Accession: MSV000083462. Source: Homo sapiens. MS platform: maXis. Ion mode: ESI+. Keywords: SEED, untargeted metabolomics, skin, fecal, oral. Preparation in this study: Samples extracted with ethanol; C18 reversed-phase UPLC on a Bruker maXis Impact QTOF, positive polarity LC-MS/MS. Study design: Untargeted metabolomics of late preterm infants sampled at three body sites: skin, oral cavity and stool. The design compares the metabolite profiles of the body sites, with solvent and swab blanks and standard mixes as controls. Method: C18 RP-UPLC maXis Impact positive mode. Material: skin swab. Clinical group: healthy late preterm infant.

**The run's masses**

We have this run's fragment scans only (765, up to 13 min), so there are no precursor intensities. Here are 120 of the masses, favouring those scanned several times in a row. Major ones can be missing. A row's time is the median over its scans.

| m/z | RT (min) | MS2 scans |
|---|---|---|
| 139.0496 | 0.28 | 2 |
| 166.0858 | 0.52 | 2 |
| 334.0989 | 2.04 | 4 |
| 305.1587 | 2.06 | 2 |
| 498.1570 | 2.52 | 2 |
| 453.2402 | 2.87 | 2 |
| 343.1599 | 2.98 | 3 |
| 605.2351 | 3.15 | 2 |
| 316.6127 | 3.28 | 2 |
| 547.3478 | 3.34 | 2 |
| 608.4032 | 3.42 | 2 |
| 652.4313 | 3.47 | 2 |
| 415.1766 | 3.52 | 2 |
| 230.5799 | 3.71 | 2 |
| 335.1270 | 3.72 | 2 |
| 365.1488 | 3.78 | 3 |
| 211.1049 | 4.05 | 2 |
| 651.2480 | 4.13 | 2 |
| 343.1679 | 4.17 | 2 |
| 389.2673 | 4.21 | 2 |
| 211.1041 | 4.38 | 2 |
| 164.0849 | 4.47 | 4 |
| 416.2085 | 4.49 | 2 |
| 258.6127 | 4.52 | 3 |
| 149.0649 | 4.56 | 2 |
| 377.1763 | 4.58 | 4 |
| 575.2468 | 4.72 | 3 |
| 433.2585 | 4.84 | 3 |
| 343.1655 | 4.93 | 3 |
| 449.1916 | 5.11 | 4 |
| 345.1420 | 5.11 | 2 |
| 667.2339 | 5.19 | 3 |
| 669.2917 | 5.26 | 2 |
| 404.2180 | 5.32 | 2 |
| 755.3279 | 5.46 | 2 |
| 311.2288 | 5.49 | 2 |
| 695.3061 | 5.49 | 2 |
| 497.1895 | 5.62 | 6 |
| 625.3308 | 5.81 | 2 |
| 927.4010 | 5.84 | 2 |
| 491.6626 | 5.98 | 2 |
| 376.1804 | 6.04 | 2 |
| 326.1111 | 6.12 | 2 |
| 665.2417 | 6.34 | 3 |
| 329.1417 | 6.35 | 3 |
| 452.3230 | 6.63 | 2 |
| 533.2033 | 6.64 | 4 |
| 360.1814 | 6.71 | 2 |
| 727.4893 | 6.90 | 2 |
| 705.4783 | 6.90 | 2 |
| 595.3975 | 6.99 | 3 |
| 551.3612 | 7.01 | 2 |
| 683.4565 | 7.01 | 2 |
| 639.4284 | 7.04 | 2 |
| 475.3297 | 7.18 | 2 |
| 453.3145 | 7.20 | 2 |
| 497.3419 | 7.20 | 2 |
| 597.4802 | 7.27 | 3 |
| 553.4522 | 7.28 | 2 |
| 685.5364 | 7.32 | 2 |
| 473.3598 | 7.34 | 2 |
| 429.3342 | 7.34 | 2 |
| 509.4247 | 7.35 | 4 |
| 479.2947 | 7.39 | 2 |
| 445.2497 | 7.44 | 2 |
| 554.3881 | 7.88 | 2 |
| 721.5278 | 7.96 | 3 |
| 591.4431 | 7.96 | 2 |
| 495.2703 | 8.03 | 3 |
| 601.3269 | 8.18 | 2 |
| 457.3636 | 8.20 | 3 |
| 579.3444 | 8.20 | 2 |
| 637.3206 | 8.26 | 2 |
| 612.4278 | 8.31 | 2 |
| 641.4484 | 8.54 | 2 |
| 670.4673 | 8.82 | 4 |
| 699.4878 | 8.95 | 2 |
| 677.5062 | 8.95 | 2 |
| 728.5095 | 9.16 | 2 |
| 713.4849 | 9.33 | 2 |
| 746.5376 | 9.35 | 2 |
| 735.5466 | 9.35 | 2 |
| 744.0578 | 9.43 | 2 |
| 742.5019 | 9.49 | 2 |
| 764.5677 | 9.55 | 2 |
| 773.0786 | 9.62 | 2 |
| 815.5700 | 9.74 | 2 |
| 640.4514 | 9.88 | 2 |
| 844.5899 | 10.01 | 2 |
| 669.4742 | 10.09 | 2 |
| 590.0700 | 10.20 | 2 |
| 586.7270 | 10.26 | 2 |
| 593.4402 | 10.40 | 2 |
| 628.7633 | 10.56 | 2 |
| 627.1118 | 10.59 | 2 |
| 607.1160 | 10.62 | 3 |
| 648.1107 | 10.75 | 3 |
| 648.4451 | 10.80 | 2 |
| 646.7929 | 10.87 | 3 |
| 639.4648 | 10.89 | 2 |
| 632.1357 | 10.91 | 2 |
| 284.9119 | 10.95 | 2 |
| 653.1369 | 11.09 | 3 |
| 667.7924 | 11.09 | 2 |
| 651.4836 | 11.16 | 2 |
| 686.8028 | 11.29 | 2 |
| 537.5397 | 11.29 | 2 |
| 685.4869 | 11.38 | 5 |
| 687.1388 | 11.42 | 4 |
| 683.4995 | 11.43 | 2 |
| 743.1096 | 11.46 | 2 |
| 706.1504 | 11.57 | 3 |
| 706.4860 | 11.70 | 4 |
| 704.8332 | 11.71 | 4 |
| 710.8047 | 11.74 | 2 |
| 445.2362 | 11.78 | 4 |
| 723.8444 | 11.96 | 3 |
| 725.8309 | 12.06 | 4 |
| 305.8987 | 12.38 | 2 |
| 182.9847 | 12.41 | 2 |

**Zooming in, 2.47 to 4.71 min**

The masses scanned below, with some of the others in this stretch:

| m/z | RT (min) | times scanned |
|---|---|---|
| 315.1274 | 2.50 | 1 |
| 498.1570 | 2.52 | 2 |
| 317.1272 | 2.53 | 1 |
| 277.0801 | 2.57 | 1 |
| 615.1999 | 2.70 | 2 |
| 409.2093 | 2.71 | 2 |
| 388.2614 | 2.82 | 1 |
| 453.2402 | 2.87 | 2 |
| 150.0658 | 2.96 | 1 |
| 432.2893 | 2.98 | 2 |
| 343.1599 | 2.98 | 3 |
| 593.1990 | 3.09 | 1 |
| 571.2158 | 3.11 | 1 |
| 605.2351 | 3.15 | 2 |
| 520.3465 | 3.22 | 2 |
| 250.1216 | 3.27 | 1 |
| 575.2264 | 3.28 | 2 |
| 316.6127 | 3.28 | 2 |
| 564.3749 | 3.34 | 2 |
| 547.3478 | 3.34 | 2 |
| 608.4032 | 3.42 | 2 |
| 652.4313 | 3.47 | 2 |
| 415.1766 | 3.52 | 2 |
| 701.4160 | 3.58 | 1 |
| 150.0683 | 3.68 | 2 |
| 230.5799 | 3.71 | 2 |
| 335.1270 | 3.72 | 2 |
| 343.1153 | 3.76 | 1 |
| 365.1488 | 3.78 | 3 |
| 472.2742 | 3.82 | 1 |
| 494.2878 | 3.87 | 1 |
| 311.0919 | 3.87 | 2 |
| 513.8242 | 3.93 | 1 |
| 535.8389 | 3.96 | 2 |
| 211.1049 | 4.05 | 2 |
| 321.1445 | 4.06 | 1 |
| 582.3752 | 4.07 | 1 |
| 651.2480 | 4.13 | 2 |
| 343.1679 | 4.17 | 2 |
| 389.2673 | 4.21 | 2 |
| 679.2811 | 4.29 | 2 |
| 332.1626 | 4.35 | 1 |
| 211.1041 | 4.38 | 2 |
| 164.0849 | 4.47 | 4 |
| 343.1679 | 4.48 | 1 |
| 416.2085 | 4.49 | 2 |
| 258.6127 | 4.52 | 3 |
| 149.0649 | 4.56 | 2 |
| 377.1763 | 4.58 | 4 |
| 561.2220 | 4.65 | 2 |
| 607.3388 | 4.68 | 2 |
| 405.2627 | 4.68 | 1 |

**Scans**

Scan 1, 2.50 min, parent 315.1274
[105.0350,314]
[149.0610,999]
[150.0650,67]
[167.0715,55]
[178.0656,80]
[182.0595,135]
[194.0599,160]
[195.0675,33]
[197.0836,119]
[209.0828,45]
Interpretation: [M+H]+ of C18H18O5, probably Diethylene glycol dibenzoate, O=C(OCCOCCOC(=O)c1ccccc1)c1ccccc1.
Chance of each structure for C18H18O5 [M+H]+: Diethylene glycol dibenzoate, O=C(OCCOCCOC(=O)c1ccccc1)c1ccccc1 0.86; none of these 0.14
Annotated peaks: 105.0350 = C7H5O+ benzoyl; 149.0610 = C9H9O2+ (C9H10O3 lost); 167.0715 = C9H11O3+ (C9H8O2 lost); 209.0828 = C11H13O4+ (C7H6O lost)

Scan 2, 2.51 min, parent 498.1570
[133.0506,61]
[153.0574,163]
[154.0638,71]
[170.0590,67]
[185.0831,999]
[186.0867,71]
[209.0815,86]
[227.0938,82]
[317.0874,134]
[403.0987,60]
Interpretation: Ion formula probably C19H29N3NaO9S+. This ion alone may not settle the call.
Annotated peaks: 133.0506 = C5H9O4+; 153.0574 = C5H13O3S+; 209.0815 = C11H13O4+

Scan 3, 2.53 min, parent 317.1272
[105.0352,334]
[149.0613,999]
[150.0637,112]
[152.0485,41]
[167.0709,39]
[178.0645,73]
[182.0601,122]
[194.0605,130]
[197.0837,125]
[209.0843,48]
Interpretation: [M+H]+ of C18H18O5, probably Diethylene glycol dibenzoate, O=C(OCCOCCOC(=O)c1ccccc1)c1ccccc1. What was isolated is the M+2 isotope of that ion.

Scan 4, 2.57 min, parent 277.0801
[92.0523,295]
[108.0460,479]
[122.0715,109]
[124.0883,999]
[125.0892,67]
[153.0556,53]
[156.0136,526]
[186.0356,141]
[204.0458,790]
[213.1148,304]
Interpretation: Ranked ion formulas (unconfirmed): C11H12F3N2O3+ 0.09.

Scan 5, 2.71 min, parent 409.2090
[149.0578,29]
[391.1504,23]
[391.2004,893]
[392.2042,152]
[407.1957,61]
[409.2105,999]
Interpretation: Mass differences fit H2O to 391.2004. Ranked ion formulas (unconfirmed): C19H29N4O6+ 0.25.

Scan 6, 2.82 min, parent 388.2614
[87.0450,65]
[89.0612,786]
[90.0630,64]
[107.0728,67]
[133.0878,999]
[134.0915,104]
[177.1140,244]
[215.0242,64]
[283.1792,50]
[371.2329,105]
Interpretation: Mass differences fit NH3 to 371.2329. Fragments with one fitting formula: 89.0612 C4H9O2+, 87.0450 C4H7O2+. Often a marker: 89.0612 (polyethylene glycol unit); isomers are possible.

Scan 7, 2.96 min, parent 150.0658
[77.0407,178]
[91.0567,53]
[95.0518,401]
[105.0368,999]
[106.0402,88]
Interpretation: C7H8N3O+; most likely C7H7N3O as [M+H]+. No structure assigned. Some main peaks are unassigned, so the spectrum may be mixed.

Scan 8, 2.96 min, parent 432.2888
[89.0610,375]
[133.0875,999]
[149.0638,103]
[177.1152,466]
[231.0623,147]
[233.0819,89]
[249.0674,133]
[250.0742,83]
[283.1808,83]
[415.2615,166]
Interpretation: Ion formula probably C24H38N3O4+. This scan alone may not settle the call.
Annotated peaks: 233.0819 = C13H13O4+ (C11H25N3 lost); 283.1808 = C18H23N2O+ (C6H15NO3 lost); 415.2615 = C24H35N2O4+ (NH3 lost)

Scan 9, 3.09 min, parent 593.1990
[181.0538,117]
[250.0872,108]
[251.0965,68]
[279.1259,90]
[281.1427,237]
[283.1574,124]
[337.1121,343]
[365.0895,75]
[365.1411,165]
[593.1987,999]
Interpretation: Ranked ion formulas (unconfirmed): C27H33N2O13+ 0.10.

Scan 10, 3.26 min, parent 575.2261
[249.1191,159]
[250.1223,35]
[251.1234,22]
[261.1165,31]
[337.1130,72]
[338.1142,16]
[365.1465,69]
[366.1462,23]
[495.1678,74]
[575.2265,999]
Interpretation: Ion formula probably C31H36NaO9+. This scan alone may not settle the call.

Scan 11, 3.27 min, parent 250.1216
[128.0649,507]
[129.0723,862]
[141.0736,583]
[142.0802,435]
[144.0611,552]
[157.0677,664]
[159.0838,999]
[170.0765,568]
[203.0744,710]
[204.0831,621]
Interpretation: Ranked ion formulas (unconfirmed): C9H20N3O3S+ 0.15.

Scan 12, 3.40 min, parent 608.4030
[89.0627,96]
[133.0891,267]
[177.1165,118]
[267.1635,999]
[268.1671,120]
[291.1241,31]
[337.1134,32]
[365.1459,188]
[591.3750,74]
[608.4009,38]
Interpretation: Unknown.

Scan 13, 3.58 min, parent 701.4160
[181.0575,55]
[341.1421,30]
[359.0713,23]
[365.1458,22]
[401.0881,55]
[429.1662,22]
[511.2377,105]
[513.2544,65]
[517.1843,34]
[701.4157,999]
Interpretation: Ranked ion formulas (unconfirmed): C41H54FN4O5+ 0.27.

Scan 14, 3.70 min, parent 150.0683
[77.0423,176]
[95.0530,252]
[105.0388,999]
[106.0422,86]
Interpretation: Ranked ion formulas (unconfirmed): C4H12N3OS+ 0.10.

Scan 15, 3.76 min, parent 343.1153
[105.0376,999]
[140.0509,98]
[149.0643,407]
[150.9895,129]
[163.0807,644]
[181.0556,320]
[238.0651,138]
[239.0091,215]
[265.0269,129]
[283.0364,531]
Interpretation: Ranked ion formulas (unconfirmed): C15H23N2O3S2+ 0.13.

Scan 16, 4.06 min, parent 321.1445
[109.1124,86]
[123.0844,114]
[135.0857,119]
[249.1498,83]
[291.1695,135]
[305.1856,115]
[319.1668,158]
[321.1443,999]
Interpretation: Composition C19H22NaO3+; not identified further. This ion alone may not settle the call.

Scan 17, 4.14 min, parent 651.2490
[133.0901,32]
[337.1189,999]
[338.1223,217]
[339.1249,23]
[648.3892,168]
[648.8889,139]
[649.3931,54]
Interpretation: Ion formula probably C32H46Cl2NaO8+. This ion alone may not settle the call.

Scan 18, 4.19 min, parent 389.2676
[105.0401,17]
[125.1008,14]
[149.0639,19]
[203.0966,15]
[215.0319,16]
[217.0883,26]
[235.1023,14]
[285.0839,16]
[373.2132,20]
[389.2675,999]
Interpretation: Composition C24H37O4+; not identified further. This scan alone may not settle the call.

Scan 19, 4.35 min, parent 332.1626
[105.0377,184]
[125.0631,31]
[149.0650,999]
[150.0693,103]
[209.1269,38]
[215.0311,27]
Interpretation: Composition C16H27ClNO4+; not identified further. This scan alone may not settle the call. Some main peaks are unassigned, so the spectrum may be mixed.

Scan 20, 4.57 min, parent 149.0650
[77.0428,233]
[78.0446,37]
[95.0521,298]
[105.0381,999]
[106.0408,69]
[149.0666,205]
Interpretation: Ranked ion formulas (unconfirmed): C6H13O2S+ 0.11.

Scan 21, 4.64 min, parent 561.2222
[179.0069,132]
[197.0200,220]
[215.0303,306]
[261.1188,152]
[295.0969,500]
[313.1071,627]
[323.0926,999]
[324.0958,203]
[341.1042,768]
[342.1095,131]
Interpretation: Ranked ion formulas (unconfirmed): C31H33N2O8+ 0.20.

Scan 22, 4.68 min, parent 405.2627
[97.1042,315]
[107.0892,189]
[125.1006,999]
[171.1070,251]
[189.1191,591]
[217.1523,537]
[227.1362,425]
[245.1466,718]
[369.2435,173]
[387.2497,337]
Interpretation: Composition C24H37O5+; not identified further. This scan alone may not settle the call. Some main peaks are unassigned, so the spectrum may be mixed.

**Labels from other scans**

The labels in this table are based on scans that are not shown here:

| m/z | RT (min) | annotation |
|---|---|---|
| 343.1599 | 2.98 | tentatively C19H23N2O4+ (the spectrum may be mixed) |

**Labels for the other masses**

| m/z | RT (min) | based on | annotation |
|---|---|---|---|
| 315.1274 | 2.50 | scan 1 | likely Diethylene glycol dibenzoate, C18H18O5 [M+H]+, usually a lab contaminant |
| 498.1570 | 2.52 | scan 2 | tentatively C19H29N3NaO9S+ |
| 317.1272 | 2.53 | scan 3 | perhaps an isotope peak of C18H19O5+ |
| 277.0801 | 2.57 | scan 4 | unlabelled |
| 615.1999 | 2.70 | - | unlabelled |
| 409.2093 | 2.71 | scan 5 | unlabelled |
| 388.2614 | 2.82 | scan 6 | unlabelled |
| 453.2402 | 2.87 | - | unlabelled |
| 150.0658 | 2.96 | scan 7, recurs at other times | probably C7H7N3O [M+H]+ (the spectrum may be mixed) (perhaps background, or a peak's tail) |
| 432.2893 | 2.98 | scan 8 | tentatively C24H38N3O4+ |
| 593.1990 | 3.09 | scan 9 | unlabelled |
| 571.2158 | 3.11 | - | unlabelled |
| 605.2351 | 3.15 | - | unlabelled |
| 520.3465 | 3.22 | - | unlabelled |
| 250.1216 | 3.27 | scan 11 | unlabelled |
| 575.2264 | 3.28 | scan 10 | tentatively C31H36NaO9+ |
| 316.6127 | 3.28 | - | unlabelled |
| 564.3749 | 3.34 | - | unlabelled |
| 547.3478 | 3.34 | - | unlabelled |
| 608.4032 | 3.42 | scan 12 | unlabelled |
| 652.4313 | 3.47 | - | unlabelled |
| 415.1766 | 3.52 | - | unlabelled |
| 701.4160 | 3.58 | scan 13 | unlabelled |
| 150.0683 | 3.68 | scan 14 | unlabelled |
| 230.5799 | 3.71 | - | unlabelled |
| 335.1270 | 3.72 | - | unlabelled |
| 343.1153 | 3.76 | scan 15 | unlabelled |
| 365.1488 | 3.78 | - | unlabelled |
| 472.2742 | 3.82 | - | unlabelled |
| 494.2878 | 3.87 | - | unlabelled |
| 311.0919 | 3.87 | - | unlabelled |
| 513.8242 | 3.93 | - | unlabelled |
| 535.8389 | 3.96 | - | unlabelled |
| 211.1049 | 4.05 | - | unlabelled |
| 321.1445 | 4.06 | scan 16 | probably C19H22NaO3+ |
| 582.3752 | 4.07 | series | likely a PEG-type polymer or detergent, one of a series with steps of C2H4O |
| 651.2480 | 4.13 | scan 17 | tentatively C32H46Cl2NaO8+ |
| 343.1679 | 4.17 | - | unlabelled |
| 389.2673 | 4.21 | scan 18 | probably C24H37O4+ |
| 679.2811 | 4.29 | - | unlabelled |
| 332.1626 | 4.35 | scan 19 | probably C16H27ClNO4+ (the spectrum may be mixed) |
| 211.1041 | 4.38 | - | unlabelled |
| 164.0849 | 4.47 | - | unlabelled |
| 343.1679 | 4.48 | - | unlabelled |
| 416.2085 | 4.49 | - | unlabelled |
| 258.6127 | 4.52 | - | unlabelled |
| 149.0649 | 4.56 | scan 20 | unlabelled |
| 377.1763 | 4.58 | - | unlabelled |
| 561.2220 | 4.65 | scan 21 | unlabelled |
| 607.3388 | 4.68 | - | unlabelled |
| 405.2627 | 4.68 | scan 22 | probably C24H37O5+ (the spectrum may be mixed) |